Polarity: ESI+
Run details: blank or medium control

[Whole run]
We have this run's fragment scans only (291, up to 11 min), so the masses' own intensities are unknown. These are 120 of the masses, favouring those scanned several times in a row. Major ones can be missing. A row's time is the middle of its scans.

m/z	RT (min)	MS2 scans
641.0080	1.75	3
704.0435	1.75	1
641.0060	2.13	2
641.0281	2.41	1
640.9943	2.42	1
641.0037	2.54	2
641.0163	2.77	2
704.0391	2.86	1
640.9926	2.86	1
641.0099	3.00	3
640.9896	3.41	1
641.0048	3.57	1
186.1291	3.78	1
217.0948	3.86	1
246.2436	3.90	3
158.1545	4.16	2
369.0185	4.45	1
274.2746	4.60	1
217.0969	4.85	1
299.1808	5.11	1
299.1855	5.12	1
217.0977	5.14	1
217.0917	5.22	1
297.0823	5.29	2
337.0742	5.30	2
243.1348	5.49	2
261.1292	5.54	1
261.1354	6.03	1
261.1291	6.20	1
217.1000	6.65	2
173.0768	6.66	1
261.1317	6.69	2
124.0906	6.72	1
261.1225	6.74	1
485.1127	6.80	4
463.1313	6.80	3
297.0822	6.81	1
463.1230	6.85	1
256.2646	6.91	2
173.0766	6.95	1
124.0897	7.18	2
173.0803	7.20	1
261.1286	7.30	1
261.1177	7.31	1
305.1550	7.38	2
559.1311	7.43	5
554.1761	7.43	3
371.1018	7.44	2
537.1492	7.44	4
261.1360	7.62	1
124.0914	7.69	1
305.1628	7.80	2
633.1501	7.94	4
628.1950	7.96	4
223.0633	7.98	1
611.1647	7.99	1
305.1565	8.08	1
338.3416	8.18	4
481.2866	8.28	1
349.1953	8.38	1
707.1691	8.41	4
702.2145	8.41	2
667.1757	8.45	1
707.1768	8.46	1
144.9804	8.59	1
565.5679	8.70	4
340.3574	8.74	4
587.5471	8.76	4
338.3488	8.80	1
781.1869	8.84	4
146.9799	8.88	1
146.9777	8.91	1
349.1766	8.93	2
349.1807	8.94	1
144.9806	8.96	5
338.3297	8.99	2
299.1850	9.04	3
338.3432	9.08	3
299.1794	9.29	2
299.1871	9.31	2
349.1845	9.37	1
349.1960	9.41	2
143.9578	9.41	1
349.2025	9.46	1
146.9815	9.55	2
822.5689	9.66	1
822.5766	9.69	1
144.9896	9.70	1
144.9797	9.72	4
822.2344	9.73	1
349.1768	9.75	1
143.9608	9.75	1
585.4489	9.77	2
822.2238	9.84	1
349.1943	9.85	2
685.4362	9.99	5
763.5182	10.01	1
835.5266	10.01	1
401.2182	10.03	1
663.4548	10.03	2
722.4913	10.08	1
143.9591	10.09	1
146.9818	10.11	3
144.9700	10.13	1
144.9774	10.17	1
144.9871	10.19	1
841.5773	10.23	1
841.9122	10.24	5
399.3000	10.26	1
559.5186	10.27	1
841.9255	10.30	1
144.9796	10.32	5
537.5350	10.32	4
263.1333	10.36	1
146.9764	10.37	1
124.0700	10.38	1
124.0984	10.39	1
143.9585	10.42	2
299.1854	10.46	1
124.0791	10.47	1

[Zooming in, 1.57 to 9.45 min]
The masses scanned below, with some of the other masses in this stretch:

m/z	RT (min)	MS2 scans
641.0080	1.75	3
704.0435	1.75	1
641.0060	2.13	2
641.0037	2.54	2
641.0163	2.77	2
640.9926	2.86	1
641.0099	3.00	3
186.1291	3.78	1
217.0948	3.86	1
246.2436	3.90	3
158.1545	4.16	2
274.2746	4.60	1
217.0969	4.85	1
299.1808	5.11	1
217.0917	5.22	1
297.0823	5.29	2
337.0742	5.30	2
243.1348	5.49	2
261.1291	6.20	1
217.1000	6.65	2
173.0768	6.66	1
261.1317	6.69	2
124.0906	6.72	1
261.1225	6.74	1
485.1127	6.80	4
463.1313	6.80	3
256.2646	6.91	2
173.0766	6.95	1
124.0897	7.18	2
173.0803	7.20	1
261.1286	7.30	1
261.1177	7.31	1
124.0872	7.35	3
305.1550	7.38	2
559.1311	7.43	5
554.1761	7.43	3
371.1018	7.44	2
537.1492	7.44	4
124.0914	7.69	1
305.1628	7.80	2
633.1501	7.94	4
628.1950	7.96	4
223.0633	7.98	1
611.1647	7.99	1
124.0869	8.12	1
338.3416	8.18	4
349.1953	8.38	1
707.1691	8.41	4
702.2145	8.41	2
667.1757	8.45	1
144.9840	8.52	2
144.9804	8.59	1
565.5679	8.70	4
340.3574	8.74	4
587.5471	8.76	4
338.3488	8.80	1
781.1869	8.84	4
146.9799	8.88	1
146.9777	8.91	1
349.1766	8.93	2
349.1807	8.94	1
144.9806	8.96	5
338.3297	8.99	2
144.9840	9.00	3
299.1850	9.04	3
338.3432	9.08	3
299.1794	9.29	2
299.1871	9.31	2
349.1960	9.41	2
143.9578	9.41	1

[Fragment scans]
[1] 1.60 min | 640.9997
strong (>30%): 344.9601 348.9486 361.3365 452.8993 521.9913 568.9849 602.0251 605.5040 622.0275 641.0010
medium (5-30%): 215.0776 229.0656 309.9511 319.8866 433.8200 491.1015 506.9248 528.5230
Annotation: Reads as inorganic or metal-containing ion.

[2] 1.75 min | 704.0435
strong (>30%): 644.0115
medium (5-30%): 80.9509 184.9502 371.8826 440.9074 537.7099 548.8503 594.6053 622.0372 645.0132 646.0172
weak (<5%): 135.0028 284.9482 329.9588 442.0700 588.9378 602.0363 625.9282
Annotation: Level 4: C19H21ClF3N3O20 | [M+H]+.
Peak assignments: m/z 135.0028 C2H3N2O5+ | m/z 644.0115 C18H18ClF3NO19+ (loss of CH4N2O)

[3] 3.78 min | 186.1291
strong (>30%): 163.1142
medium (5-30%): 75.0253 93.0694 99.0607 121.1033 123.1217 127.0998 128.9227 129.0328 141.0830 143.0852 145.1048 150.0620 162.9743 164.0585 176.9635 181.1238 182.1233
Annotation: No formula scored well. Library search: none.

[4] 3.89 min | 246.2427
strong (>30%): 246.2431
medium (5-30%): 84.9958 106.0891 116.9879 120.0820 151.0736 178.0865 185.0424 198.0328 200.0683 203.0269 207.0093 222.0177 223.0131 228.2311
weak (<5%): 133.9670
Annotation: Tentative composition C14H32NO2+.

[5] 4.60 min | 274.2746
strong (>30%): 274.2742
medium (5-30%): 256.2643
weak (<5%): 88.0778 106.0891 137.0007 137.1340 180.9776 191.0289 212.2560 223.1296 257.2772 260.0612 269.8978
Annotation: Ion formula C16H36NO2+; adduct and structure open.

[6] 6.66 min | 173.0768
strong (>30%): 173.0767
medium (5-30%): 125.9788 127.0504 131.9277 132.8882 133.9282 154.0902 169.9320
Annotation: Reads as inorganic or metal-containing ion. A better scan would help confirm this.

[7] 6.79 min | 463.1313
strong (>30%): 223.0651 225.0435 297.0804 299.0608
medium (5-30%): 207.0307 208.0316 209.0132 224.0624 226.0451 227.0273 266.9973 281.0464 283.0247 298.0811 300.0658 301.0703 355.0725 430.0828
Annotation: Reads as siloxane background ion.

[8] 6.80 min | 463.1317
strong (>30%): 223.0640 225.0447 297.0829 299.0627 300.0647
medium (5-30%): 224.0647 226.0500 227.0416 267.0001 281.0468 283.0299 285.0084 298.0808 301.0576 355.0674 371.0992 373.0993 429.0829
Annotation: Reads as siloxane background ion.

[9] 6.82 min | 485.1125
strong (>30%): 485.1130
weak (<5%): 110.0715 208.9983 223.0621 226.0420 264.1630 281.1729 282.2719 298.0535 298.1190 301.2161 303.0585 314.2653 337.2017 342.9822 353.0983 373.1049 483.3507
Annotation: Tentative composition C23H21F3N2NaO3S+. Another ion of the same compound would help confirm this.

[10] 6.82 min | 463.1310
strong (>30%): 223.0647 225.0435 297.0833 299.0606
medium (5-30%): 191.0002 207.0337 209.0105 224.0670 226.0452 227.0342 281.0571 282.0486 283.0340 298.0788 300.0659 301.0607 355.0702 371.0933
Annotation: Reads as siloxane background ion.

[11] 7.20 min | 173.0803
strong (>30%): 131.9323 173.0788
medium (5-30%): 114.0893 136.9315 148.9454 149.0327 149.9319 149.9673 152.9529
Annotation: Reads as inorganic or metal-containing ion. A better scan would help confirm this.

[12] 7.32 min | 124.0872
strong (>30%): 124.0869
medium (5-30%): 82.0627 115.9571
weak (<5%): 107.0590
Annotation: Likely formula C6H9N3 ([M+H]+, ion C6H10N3+).

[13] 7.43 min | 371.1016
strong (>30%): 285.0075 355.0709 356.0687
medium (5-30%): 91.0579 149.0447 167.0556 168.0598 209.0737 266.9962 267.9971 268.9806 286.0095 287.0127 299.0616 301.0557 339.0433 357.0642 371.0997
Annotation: Reads as siloxane background ion.

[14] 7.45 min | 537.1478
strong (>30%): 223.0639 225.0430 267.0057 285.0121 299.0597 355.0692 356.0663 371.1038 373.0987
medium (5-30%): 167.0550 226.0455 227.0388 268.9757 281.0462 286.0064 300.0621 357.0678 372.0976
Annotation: Reads as siloxane background ion.

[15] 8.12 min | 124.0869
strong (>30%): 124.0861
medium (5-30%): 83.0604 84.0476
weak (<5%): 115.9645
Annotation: Ion formula C6H10N3+; adduct and structure open.
Peak assignments: m/z 83.0604 C4H7N2+ (loss of C2H3N) | m/z 124.0861 precursor

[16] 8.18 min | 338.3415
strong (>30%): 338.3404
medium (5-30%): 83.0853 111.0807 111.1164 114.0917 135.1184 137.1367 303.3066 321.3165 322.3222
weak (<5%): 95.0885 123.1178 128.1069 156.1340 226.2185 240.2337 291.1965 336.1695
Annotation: Ion formula C22H44NO+; adduct and structure open.

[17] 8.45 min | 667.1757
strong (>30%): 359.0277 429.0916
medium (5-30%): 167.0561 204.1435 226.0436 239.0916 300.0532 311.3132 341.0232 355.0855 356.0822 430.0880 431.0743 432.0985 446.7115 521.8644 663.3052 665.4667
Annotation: Reads as siloxane background ion. A better scan would help confirm this.

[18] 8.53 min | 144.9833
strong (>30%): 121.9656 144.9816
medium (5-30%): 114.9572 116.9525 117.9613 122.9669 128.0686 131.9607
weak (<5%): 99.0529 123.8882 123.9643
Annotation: Reads as inorganic or metal-containing ion.

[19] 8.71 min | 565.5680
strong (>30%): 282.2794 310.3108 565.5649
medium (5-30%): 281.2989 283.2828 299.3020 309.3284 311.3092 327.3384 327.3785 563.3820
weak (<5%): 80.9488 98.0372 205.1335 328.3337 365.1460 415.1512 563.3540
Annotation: Tentative composition C36H73N2O2+.
Peak assignments: m/z 282.2794 C18H36NO+ | m/z 310.3108 C20H40NO+ | m/z 565.5649 precursor
Structure candidates for C36H72N2O2 [M+H]+, most likely first: N-[2-(hexadecanoylamino)ethyl]octadecanamide, CCCCCCCCCCCCCCCCCC(=O)NCCNC(=O)CCCCCCCCCCCCCCC (0.22) | N-[4-(hexadecanoylamino)butyl]hexadecanamide, CCCCCCCCCCCCCCCC(=O)NCCCCNC(=O)CCCCCCCCCCCCCCC (0.05) | none of these (0.73)

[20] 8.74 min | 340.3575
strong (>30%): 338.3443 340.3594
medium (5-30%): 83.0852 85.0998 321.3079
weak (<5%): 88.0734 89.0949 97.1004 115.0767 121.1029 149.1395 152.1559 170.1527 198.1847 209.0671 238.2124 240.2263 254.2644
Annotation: No formula scored well. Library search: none.

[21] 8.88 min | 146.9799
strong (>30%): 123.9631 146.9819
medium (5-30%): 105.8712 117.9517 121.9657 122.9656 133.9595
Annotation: Reads as inorganic or metal-containing ion.

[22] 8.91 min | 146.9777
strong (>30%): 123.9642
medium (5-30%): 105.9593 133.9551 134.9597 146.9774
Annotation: Reads as inorganic or metal-containing ion. A better scan would help confirm this.

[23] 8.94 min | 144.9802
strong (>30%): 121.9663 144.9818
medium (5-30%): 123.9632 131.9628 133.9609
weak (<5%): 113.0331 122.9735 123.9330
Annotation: Reads as inorganic or metal-containing ion.

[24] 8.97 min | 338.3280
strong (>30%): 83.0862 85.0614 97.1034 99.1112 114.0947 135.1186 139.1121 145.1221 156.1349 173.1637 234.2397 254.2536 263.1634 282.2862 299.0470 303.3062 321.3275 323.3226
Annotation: No formula scored well. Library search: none.

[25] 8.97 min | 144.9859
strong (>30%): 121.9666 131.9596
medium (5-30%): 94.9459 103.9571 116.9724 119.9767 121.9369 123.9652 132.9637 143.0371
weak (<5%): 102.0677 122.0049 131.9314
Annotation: Tentative composition C5H2N2NaS+. Some main peaks are unassigned, so the spectrum may be mixed.

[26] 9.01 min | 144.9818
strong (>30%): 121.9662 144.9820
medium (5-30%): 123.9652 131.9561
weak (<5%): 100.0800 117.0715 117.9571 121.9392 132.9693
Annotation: Reads as inorganic or metal-containing ion.

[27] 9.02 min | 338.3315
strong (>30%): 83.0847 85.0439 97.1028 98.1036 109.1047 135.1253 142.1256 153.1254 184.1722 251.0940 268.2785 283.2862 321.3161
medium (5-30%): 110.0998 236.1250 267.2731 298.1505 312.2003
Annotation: No formula scored well. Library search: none.

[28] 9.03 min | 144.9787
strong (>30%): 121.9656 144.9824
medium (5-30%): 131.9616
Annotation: Reads as inorganic or metal-containing ion. A better scan would help confirm this.

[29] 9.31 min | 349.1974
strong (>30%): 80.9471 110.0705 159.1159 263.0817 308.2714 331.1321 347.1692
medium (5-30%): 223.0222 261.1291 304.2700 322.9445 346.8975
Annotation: No formula scored well. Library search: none.

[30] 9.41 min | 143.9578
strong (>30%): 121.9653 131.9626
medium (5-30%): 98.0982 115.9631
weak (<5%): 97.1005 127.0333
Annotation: Reads as inorganic or metal-containing ion. A better scan would help confirm this.

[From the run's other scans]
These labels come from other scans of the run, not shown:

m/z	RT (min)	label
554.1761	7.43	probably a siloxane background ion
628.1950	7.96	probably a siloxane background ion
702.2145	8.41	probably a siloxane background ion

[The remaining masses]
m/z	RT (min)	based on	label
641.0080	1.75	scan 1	probably an inorganic or metal-containing ion
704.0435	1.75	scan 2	probably C19H21ClF3N3O20 [M+H]+
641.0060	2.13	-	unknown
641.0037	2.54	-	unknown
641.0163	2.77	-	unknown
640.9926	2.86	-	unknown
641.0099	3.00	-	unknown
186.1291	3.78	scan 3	unknown
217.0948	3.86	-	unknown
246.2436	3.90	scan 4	tentatively C14H32NO2+
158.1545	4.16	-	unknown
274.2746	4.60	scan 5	probably C16H36NO2+
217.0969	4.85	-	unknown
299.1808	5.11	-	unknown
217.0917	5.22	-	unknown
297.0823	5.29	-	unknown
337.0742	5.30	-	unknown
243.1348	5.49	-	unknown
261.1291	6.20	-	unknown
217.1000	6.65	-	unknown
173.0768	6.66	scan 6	probably an inorganic or metal-containing ion
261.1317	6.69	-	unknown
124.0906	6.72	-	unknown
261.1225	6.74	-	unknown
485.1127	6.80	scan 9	tentatively C23H21F3N2NaO3S+
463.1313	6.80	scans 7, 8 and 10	probably a siloxane background ion
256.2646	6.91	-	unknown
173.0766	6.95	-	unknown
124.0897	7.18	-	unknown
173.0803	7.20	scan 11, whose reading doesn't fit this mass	unknown
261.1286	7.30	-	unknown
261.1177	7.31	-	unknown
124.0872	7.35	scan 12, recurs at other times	probably C6H9N3 [M+H]+ (perhaps background, or a peak's tail)
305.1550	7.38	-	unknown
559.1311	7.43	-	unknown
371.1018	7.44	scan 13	probably a siloxane background ion
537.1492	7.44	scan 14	probably a siloxane background ion
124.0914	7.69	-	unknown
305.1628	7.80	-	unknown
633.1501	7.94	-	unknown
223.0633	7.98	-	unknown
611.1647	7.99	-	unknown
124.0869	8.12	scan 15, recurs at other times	C6H10N3+ (perhaps background, or a peak's tail)
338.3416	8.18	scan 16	probably C22H44NO+
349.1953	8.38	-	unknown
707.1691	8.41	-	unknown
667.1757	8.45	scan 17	probably a siloxane background ion
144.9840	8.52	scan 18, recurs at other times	probably an inorganic or metal-containing ion (perhaps background, or a peak's tail)
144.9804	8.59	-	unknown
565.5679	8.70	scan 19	tentatively C36H73N2O2+
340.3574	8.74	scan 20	unknown
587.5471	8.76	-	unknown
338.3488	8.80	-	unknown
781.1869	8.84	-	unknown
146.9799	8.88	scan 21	probably an inorganic or metal-containing ion
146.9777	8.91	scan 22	probably an inorganic or metal-containing ion
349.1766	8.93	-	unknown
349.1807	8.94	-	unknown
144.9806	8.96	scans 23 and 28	probably an inorganic or metal-containing ion
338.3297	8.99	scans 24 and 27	unknown
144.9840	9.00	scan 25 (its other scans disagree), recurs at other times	tentatively C5H2N2NaS+ (the spectrum may be mixed) (perhaps background, or a peak's tail)
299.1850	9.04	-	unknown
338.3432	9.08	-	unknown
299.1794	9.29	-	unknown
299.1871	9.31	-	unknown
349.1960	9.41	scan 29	unknown
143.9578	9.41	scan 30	probably an inorganic or metal-containing ion